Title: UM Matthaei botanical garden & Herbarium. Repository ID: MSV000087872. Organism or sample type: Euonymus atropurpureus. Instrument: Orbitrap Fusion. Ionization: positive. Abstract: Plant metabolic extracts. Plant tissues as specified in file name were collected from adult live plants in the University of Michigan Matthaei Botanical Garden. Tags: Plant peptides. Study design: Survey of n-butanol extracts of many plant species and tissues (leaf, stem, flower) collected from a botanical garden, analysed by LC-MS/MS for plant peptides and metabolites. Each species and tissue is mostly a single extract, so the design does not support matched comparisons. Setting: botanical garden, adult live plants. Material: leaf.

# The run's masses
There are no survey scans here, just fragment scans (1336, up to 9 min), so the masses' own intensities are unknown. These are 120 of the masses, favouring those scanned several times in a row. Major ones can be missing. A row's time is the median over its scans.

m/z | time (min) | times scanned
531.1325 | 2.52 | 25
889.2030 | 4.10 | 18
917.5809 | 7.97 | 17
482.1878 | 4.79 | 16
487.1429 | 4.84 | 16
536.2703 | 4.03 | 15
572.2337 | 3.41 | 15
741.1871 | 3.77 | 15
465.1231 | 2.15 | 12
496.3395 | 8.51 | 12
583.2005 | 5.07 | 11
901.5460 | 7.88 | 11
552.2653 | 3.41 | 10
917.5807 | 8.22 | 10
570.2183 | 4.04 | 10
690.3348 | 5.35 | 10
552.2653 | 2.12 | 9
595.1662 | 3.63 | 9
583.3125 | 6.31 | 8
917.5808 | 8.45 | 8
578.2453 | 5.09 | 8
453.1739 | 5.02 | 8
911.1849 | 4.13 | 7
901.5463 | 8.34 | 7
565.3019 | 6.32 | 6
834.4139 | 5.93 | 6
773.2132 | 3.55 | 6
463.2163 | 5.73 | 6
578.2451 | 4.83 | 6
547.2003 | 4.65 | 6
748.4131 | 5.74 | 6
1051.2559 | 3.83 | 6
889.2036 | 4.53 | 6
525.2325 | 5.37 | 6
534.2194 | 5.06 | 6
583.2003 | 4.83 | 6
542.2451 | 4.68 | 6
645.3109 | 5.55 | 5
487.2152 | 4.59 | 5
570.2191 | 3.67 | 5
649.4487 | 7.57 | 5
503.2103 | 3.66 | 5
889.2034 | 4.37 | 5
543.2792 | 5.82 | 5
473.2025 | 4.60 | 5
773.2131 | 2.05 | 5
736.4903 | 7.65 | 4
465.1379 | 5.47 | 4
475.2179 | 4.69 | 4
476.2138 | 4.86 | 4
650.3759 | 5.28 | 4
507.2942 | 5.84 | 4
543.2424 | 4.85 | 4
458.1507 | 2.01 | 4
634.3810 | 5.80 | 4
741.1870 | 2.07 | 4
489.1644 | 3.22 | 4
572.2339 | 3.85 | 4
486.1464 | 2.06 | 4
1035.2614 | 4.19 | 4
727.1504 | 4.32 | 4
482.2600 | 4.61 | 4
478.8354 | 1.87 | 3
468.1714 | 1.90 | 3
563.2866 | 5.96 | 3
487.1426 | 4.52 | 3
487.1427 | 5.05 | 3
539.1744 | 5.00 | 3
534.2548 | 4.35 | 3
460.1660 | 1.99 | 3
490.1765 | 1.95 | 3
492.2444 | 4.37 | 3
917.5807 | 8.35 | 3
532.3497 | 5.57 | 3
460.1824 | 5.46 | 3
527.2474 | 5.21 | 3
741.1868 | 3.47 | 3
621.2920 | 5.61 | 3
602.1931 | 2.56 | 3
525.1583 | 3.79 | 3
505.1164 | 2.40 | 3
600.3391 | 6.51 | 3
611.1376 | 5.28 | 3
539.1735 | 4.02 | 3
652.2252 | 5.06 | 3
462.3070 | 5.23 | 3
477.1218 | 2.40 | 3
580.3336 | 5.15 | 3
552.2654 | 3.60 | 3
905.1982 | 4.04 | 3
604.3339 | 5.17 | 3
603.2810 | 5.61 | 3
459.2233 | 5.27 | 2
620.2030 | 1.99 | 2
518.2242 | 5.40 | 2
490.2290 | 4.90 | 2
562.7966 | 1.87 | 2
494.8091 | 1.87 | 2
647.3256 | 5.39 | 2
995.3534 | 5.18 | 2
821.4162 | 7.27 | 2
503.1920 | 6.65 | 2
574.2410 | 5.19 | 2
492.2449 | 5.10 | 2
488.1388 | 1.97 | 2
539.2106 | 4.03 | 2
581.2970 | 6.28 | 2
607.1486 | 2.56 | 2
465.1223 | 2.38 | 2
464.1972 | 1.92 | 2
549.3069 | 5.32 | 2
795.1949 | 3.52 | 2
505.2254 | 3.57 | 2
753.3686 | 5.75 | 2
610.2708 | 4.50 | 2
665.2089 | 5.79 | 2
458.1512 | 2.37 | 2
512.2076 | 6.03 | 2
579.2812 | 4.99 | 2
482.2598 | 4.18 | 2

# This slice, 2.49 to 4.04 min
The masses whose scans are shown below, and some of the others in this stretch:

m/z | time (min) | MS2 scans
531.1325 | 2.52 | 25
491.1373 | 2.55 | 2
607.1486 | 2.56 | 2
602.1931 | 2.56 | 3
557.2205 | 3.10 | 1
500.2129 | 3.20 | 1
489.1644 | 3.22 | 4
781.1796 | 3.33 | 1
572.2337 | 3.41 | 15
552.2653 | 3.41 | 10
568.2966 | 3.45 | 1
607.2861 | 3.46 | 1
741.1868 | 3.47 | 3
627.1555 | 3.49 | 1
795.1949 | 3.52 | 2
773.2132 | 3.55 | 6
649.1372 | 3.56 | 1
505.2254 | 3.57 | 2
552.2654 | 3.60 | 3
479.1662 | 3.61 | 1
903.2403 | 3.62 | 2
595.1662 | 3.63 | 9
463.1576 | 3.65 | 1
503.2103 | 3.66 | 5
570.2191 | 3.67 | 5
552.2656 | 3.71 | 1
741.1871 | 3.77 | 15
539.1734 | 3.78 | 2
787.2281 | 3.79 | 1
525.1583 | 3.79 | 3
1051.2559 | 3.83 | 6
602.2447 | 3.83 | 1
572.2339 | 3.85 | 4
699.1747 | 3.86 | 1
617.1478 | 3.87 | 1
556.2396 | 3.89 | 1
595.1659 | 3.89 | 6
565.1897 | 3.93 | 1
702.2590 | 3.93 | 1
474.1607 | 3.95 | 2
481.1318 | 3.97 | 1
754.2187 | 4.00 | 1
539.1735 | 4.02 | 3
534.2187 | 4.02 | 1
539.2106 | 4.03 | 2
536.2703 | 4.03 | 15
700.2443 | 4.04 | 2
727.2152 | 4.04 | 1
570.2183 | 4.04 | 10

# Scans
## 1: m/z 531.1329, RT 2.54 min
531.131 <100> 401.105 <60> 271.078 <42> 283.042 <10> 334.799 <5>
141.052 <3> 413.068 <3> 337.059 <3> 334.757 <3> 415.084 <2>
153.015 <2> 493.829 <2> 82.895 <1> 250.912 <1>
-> Best ion formula, uncertain: C20H28NaO15+. Confidence 0.67.
Fragment ions:
  141.052 C5H10NaO3+
  271.078 C10H16NaO7+
  283.042 C10H12NaO8+
  401.105 C15H22NaO11+
  413.068 C15H18NaO12+
  531.131 precursor

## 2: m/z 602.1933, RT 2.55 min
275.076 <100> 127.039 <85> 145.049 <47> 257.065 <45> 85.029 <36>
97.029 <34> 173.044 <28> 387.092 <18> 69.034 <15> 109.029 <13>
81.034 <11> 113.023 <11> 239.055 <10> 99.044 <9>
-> C22H36NO18+; most likely C22H32O18 as [M+NH4]+. No structure assigned. Confidence 0.90.
Fragment ions:
  69.034 C4H5O+
  81.034 C5H5O+
  85.029 C4H5O2+
  97.029 C5H5O2+
  99.044 C5H7O2+
  109.029 C6H5O2+
  113.023 C5H5O3+
  127.039 C6H7O3+
  145.049 C6H9O4+
  173.044 C7H9O5+
  239.055 C11H11O6+
  257.065 C11H13O7+
  275.076 C11H15O8+

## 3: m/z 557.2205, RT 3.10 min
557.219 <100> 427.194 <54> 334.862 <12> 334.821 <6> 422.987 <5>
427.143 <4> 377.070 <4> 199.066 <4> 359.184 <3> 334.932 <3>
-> Ranked ion formulas (unconfirmed): C24H38NaO13+ 0.14. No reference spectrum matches.

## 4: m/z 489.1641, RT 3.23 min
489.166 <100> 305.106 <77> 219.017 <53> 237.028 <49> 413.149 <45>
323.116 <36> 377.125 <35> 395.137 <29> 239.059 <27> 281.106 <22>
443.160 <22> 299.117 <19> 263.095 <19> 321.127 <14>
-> Precursor loses CH2O2 to 443.160. Ranked ion formulas (unconfirmed): C19H29N4O9S+ 0.10. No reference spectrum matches.

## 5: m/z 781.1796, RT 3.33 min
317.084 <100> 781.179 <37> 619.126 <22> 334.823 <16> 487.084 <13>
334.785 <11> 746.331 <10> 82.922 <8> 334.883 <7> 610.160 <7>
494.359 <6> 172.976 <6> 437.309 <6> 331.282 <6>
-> C32H38NaO21+; most likely C32H38O21 as [M+Na]+. No structure assigned. A better scan would help confirm this. Confidence 0.75.
Candidates for C32H38O21 [M+Na]+, with the chance of each:
  Peltatoside 7-O-beta-glucopyranoside, O=c1c(OC2OC(COC3OCC(O)C(O)C3O)C(O)C(O)C2O)c(-c2ccc(O)c(O)c2)oc2cc(OC3OC(CO)C(O)C(O)C3O)cc(O)c12 0.30
  O=c1c(OC2OC(CO)C(O)C(O)C2OC2OCC(O)C(O)C2O)c(-c2ccc(O)c(OC3OC(CO)C(O)C(O)C3O)c2)oc2cc(O)cc(O)c12 0.06
  O=c1c(OC2OC(CO)C(O)C(O)C2OC2OCC(O)(CO)C2O)c(-c2ccc(O)c(O)c2)oc2cc(OC3OC(CO)C(O)C(O)C3O)cc(O)c12 0.05
  O=c1c(OC2OC(CO)C(O)C(O)C2OC2OCC(O)C(O)C2O)c(-c2ccc(O)c(O)c2)oc2cc(OC3OC(CO)C(O)C(O)C3O)cc(O)c12 0.05
  none of these 0.54
Fragment ions:
  317.084 C11H18NaO9+
  487.084 C21H20NaO12+
  619.126 C26H28NaO16+
  781.179 precursor

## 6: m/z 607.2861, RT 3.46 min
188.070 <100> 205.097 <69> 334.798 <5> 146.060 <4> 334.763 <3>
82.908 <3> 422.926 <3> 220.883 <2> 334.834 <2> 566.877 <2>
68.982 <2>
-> Ranked ion formulas (unconfirmed): C30H43N2O11+ 0.12. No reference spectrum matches.

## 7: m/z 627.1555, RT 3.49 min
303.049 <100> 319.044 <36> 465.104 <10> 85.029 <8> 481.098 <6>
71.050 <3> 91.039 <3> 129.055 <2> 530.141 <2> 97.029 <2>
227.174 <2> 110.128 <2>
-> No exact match. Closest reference: Quercetin-3,7-O-alpha-L-dirhamnopyranoside, CC1OC(Oc2cc(O)c3c(=O)c(OC4OC(C)C(O)C(O)C4O)c(-c4ccc(O)c(O)c4)oc3c2)C(O)C(O)C1O ([M+H]+ 595.1657), shifted by +31.9898 (+O2). (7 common, 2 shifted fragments) Ion C27H31O17+, neutral C27H30O17. Likely change: two more oxygens. The formula is firmer than the structure.
Fragment ions:
  71.050 C4H7O+
  85.029 C4H5O2+
  91.039 C3H7O3+
  97.029 C5H5O2+
  129.055 C6H9O3+
  303.049 C15H11O7+
  319.044 C15H11O8+
  465.104 C21H21O12+
  481.098 C21H21O13+

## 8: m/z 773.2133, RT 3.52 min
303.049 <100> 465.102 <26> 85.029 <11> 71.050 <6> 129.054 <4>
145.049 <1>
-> C33H41O21+; most likely C33H40O21 as [M+H]+. No structure assigned. Confidence 1.00. Class: Flavonoids.
Candidates for C33H40O21 [M+H]+, with the chance of each:
  CC1OC(OC2C(Oc3c(-c4ccc(O)c(O)c4)oc4cc(OC5OC(CO)C(O)C(O)C5O)cc(O)c4c3=O)OC(CO)C(O)C2O)C(O)C(O)C1O 0.08
  CC1OC(OCC2OC(Oc3c(-c4ccc(O)cc4)oc4cc(O)c(OC5OC(CO)C(O)C(O)C5O)c(O)c4c3=O)C(O)C(O)C2O)C(O)C(O)C1O 0.04
  CC1OC(OCC2OC(Oc3cc(O)c4c(=O)c(OC5OC(CO)C(O)C(O)C5O)c(-c5ccc(O)c(O)c5)oc4c3)C(O)C(O)C2O)C(O)C(O)C1O 0.03
  none of these 0.85
Fragment ions:
  71.050 C4H7O+
  85.029 C4H5O2+
  129.054 C6H9O3+
  303.049 C15H11O7+
  465.102 C21H21O12+

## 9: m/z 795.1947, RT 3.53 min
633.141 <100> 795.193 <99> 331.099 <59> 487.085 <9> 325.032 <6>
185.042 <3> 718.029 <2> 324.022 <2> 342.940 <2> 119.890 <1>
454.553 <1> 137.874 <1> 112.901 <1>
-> Comes out with scan 8, and together they fit one molecule, C33H40O21, as [M+H]+ there and [M+Na]+ here. That would make the ion C33H40NaO21+.
Candidates for C33H40O21 [M+Na]+, with the chance of each:
  quercetin 3-rutinoside-7-galactoside, CC1OC(OCC2OC(Oc3c(-c4ccc(O)c(O)c4)oc4cc(OC5OC(CO)C(O)C(O)C5O)cc(O)c4c3=O)C(O)C(O)C2O)C(O)C(O)C1O 0.15
  CC1OC(Oc2cc(O)c3c(=O)c(OC4OC(CO)C(O)C(O)C4O)c(-c4ccc(O)c(O)c4)oc3c2)C(O)C(O)C1OC1OC(CO)C(O)C(O)C1O 0.06
  none of these 0.79
Fragment ions:
  325.032 C15H10NaO7+
  331.099 C12H20NaO9+
  487.085 C21H20NaO12+
  633.141 C27H30NaO16+
  795.193 precursor

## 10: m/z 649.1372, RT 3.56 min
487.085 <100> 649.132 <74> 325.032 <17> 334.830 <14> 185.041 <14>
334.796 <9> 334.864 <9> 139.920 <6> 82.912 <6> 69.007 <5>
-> Elutes with scan 7, and together they fit one molecule, C27H30O17, as [M+H]+ there and [M+Na]+ here. Going by this scan only: Precursor loses C6H10O5 to 487.085, C12H20O10 to 325.032. Formula: undetermined. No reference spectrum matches.

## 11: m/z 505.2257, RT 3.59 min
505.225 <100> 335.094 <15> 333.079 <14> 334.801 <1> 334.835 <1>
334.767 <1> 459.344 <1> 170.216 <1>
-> Best ion formula, uncertain: C21H38NaO12+. Confidence 0.82.
Candidates for C21H38O12 [M+Na]+, with the chance of each:
  CC(C)(O)C1CCC(C)(OC2OC(COC3OCC(O)C(O)C3O)C(O)C(O)C2O)C(O)C1 0.09
  C=CC(C)(CCC(O)C(C)(C)O)OC1OC(COC2OC(CO)C(O)C2O)C(O)C(O)C1O (in silico) 0.04
  none of these 0.87
Fragment ions:
  333.079 C11H18NaO10+
  335.094 C11H20NaO10+
  505.225 precursor

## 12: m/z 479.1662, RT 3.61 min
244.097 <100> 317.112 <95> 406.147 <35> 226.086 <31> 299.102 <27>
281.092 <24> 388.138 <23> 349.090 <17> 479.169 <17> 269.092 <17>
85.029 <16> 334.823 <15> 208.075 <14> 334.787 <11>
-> Precursor loses C6H10O5 to 317.112, C6H12O6 to 299.102. By mass alone: 85.029 C4H5O2+. Formula: undetermined. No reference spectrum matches.

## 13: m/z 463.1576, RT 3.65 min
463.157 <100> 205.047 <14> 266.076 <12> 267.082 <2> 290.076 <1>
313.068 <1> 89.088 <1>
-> [M+Na]+ of C21H28O10; best candidate, uncertain: COc1cc(C(O)C(CO)Oc2c(OC)cc(C(O)C(O)CO)cc2OC)ccc1O. Confidence 0.60.
Candidates for C21H28O10 [M+Na]+, with the chance of each:
  COc1cc(C(O)C(CO)Oc2c(OC)cc(C(O)C(O)CO)cc2OC)ccc1O 0.60
  none of these 0.40
Fragment ions:
  205.047 C9H10NaO4+
  266.076 C11H15NaO6+•
  313.068 C15H14NaO6+
  463.157 precursor

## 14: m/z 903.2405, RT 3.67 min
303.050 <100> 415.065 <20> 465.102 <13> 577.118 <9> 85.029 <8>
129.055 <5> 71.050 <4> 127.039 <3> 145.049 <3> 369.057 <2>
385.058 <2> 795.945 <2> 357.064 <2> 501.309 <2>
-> C38H47O25+; most likely C38H46O25 as [M+H]+. No structure assigned. Confidence 0.88. Class: Flavonoids.
Fragment ions:
  85.029 C4H5O2+
  129.055 C6H9O3+
  303.050 C15H11O7+
  415.065 C20H15O10+
  465.102 C21H21O12+
  577.118 C26H25O15+

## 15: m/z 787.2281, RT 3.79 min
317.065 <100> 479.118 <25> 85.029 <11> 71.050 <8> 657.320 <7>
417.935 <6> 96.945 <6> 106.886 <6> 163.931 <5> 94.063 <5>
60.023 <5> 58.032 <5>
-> C34H43O21+; most likely C34H42O21 as [M+H]+. No structure assigned. Confidence 0.97.
Candidates for C34H42O21 [M+H]+, with the chance of each:
  COc1cc(-c2oc3cc(OC4OC(CO)C(O)C(O)C4O)cc(O)c3c(=O)c2OC2OC(COC3OC(C)C(O)C(O)C3O)C(O)C(O)C2O)ccc1O 0.12
  COc1cc(-c2oc3cc(OC4OC(CO)C(O)C(O)C4O)cc(O)c3c(=O)c2OC2OC(CO)C(O)C(O)C2OC2OC(C)C(O)C(O)C2O)ccc1O 0.06
  COc1cc(-c2oc3cc(OC4OC(COC5OC(C)C(O)C(O)C5O)C(O)C(O)C4O)cc(O)c3c(=O)c2OC2OC(CO)C(O)C(O)C2O)ccc1O 0.05
  COc1ccc(-c2oc3cc(OC4OC(CO)C(O)C(O)C4O)cc(O)c3c(=O)c2OC2OC(COC3OC(C)C(O)C(O)C3O)C(O)C(O)C2O)cc1O 0.05
  none of these 0.72
Fragment ions:
  71.050 C4H7O+
  85.029 C4H5O2+
  317.065 C16H13O7+
  479.118 C22H23O12+

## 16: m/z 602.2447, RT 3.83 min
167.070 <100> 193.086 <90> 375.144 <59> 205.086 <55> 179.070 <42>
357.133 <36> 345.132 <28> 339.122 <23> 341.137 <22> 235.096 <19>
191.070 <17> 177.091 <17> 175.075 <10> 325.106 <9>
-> C27H40NO14+; most likely C27H36O14 as [M+NH4]+. No structure assigned. Confidence 0.99.
Fragment ions:
  167.070 C9H11O3+
  175.075 C11H11O2+
  177.091 C11H13O2+
  179.070 C10H11O3+
  191.070 C11H11O3+
  193.086 C11H13O3+
  205.086 C12H13O3+
  235.096 C13H15O4+
  345.132 C19H21O6+
  375.144 C20H23O7+

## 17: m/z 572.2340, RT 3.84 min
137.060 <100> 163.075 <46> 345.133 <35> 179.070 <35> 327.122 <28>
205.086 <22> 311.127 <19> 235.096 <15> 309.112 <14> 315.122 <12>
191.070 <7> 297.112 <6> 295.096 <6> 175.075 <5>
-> C26H38NO13+; most likely C26H34O13 as [M+NH4]+. No structure assigned. Confidence 1.00. Class: Lignan glycosides.
Fragment ions:
  137.060 C8H9O2+
  163.075 C10H11O2+
  175.075 C11H11O2+
  179.070 C10H11O3+
  191.070 C11H11O3+
  205.086 C12H13O3+
  235.096 C13H15O4+
  295.096 C18H15O4+
  297.112 C18H17O4+
  309.112 C19H17O4+
  311.127 C19H19O4+
  315.122 C18H19O5+
  345.133 C19H21O6+

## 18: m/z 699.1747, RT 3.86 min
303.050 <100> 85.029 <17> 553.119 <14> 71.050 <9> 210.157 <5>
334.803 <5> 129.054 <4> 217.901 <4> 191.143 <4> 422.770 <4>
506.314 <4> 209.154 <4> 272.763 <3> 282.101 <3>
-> Best ion formula, uncertain: C30H35O19+. Confidence 0.51.
Fragment ions:
  71.050 C4H7O+
  85.029 C4H5O2+
  129.054 C6H9O3+
  303.050 C15H11O7+
  553.119 C24H25O15+

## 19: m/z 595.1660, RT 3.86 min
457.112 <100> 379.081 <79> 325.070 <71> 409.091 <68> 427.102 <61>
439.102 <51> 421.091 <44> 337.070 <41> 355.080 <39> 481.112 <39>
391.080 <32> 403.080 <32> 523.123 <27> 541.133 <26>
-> C27H30O15, seen as [M+H]+. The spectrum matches Vicenin 2, O=c1cc(-c2ccc(O)cc2)oc2c(C3OC(CO)C(O)C(O)C3O)c(O)c(C3OC(CO)C(O)C(O)C3O)c(O)c12 (MSI level 2). A positional isomer or stereoisomer could give the same spectrum.
Fragment ions:
  325.070 C18H13O6+
  337.070 C19H13O6+
  355.080 C19H15O7+
  427.102 C22H19O9+
  457.112 C23H21O10+
  481.112 C25H21O10+
  523.123 C27H23O11+
  541.133 C27H25O12+ (3 H2O lost)

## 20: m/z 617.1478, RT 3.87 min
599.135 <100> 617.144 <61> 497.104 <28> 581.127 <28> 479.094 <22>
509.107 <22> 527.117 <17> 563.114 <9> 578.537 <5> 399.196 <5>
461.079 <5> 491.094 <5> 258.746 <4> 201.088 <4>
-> Elutes with scan 19, and the two masses fit one molecule, C27H30O15, as [M+H]+ there and [M+Na]+ here. Going by this scan only: Precursor loses 2 H2O to 581.127. Ranked ion formulas (unconfirmed): C22H34O18P+ 0.76; C24H29N2O17+ 0.23. If right, neutral C22H33O18P, [M+H]+. Under C22H34O18P+: fragments: 599.135 C22H32O17P+, 581.127 C22H30O16P+, 563.114 C22H28O15P+, 527.117 C19H28O15P+, 509.107 C19H26O14P+, 497.104 C18H26O14P+, 491.094 C19H24O13P+, 479.094 C18H24O13P+, 201.088 C6H18O5P+. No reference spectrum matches. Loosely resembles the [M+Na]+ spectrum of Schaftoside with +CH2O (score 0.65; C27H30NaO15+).

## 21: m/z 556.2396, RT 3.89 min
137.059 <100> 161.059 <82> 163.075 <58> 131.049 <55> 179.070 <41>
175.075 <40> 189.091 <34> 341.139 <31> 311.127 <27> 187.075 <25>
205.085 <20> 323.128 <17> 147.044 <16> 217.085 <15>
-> [M+NH4]+ of C26H34O12; a weak lead is COc1cc(C(OC2OC(CO)C(O)C(O)C2O)C(CO)Oc2ccc(C=CCO)cc2OC)ccc1O or something close to it. Confidence 0.53.
Fragment ions:
  131.049 C9H7O+
  137.059 C8H9O2+
  147.044 C9H7O2+
  161.059 C10H9O2+
  163.075 C10H11O2+
  175.075 C11H11O2+
  179.070 C10H11O3+
  187.075 C12H11O2+
  189.091 C12H13O2+
  205.085 C12H13O3+
  217.085 C13H13O3+

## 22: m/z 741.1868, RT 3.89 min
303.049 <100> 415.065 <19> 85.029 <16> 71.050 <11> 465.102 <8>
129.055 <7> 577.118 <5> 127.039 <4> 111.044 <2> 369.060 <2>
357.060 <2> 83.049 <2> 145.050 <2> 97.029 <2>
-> C32H37O20+; most likely C32H36O20 as [M+H]+. No structure assigned. Confidence 0.92.
Fragment ions:
  71.050 C4H7O+
  85.029 C4H5O2+
  127.039 C6H7O3+
  129.055 C6H9O3+
  303.049 C15H11O7+
  415.065 C20H15O10+
  465.102 C21H21O12+
  577.118 C26H25O15+

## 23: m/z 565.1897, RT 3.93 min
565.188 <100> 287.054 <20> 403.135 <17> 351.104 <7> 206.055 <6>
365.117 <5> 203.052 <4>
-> Best ion formula, uncertain: C25H34NaO13+. Confidence 0.82.
Fragment ions:
  203.052 C6H12NaO6+
  206.055 C9H11NaO4+•
  351.104 C15H20NaO8+
  403.135 C19H24NaO8+
  565.188 precursor

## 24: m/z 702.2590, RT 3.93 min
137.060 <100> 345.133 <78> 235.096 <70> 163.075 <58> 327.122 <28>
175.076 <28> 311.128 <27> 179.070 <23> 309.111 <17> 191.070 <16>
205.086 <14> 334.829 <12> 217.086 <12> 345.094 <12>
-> Ranked ion formulas (unconfirmed): C31H44NO17+ 0.48. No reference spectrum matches.

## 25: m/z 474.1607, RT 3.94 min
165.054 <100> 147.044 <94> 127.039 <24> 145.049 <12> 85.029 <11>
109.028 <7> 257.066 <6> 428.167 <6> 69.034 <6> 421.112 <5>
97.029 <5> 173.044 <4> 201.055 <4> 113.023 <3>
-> Composition C20H28NO12+; not identified further. Confidence 0.97.
Fragment ions:
  69.034 C4H5O+
  85.029 C4H5O2+
  97.029 C5H5O2+
  109.028 C6H5O2+
  127.039 C6H7O3+
  145.049 C6H9O4+
  147.044 C9H7O2+
  165.054 C9H9O3+
  173.044 C7H9O5+
  257.066 C11H13O7+
  421.112 C20H21O10+ (2 H2O + NH3 lost)

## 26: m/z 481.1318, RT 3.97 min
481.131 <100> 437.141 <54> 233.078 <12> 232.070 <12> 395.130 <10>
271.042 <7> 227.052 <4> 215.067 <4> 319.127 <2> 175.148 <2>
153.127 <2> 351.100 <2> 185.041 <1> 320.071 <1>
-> C20H26NaO12+; most likely C20H26O12 as [M+Na]+. No structure assigned. Confidence 0.96.
Candidates for C20H26O12 [M+Na]+, with the chance of each:
  COc1cc(C=CCO)cc(OC)c1OC1OC(COC(=O)CC(=O)O)C(O)C(O)C1O (in silico) 0.20
  none of these 0.80
Fragment ions:
  215.067 C11H12NaO3+
  227.052 C8H12NaO6+
  232.070 C11H13NaO4+•
  233.078 C11H14NaO4+
  271.042 C9H12NaO8+
  395.130 C17H24NaO9+ (C3H2O3 lost)
  437.141 C19H26NaO10+ (CO2 lost)
  481.131 precursor

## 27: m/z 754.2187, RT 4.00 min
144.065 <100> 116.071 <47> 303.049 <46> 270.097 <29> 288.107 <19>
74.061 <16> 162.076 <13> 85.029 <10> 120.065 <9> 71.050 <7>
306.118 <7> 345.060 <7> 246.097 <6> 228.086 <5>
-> Best ion formula, uncertain: C33H40NO19+. Confidence 0.65.
Fragment ions:
  71.050 C4H7O+
  85.029 C4H5O2+
  162.076 C6H12NO4+
  228.086 C10H14NO5+
  246.097 C10H16NO6+
  270.097 C12H16NO6+
  288.107 C12H18NO7+
  303.049 C15H11O7+
  306.118 C12H20NO8+
  345.060 C17H13O8+

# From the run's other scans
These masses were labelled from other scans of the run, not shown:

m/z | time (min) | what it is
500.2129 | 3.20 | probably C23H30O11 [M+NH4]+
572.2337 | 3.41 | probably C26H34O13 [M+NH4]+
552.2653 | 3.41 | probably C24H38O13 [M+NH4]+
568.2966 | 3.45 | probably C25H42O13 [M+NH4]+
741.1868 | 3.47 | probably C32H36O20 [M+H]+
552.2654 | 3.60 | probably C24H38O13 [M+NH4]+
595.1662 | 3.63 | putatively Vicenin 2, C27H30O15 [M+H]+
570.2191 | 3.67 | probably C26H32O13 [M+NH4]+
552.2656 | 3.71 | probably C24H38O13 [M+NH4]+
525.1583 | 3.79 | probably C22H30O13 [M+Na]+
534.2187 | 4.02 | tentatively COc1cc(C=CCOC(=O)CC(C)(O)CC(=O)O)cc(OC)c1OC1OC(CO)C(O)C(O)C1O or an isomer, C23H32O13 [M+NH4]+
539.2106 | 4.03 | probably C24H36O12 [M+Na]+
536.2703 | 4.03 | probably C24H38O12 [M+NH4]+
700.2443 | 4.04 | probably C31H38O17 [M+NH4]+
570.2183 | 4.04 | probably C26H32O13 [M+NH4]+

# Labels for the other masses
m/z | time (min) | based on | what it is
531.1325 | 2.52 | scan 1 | tentatively C20H28NaO15+
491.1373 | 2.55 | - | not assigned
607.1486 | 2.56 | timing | probably [M+Na]+ of the molecule that gives 602.1931 (C22H32O18)
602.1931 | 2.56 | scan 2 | probably C22H32O18 [M+NH4]+
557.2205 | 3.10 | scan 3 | not assigned
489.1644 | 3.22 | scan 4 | not assigned
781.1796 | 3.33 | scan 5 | probably C32H38O21 [M+Na]+
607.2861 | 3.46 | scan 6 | not assigned
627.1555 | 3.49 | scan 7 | probably C27H30O17 [M+H]+
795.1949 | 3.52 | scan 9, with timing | probably [M+Na]+ of the molecule that gives 773.2132 (C33H40O21)
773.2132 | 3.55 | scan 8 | probably C33H40O21 [M+H]+
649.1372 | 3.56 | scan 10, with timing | probably [M+Na]+ of the molecule that gives 627.1555 (C27H30O17)
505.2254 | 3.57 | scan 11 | tentatively C21H38NaO12+
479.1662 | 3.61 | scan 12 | not assigned
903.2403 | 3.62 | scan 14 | probably C38H46O25 [M+H]+
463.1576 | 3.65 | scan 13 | tentatively COc1cc(C(O)C(CO)Oc2c(OC)cc(C(O)C(O)CO)cc2OC)ccc1O, C21H28O10 [M+Na]+
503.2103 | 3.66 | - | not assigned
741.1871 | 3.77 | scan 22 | probably C32H36O20 [M+H]+
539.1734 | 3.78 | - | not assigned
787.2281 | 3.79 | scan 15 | probably C34H42O21 [M+H]+
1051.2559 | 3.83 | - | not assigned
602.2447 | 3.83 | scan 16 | probably C27H36O14 [M+NH4]+
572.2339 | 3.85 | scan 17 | probably C26H34O13 [M+NH4]+
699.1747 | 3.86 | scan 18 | tentatively C30H35O19+
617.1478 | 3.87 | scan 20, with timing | probably [M+Na]+ of the molecule that gives 595.1659 (putatively Vicenin 2)
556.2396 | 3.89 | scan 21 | tentatively COc1cc(C(OC2OC(CO)C(O)C(O)C2O)C(CO)Oc2ccc(C=CCO)cc2OC)ccc1O or an isomer, C26H34O12 [M+NH4]+
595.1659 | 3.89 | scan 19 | putatively Vicenin 2, C27H30O15 [M+H]+
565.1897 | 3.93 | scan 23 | tentatively C25H34NaO13+
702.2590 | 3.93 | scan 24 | not assigned
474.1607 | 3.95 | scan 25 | C20H28NO12+
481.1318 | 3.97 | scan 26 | probably C20H26O12 [M+Na]+
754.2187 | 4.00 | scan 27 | tentatively C33H40NO19+
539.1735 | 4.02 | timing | probably [M+Na]+ of the molecule that gives 534.2187 (C23H32O13)
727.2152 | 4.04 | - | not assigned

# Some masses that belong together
- At 2.56 min, 2 masses probably come from one molecule, C22H32O18: 602.1931 [M+NH4]+ and 607.1486 [M+Na]+.
- At 3.49 min, 2 masses probably come from one molecule, C27H30O17: 627.1555 [M+H]+ and 649.1372 [M+Na]+.
- At 3.55 min, 2 masses probably come from one molecule, C33H40O21: 773.2132 [M+H]+ and 795.1949 [M+Na]+.
- At 3.89 min, 2 masses probably come from one molecule, putatively Vicenin 2 (C27H30O15): 595.1659 [M+H]+ and 617.1478 [M+Na]+.
- At 4.02 min, 2 masses probably come from one molecule, tentatively COc1cc(C=CCOC(=O)CC(C)(O)CC(=O)O)cc(OC)c1OC1OC(CO)C(O)C(O)C1O or an isomer (C23H32O13): 534.2187 [M+NH4]+ and 539.1735 [M+Na]+.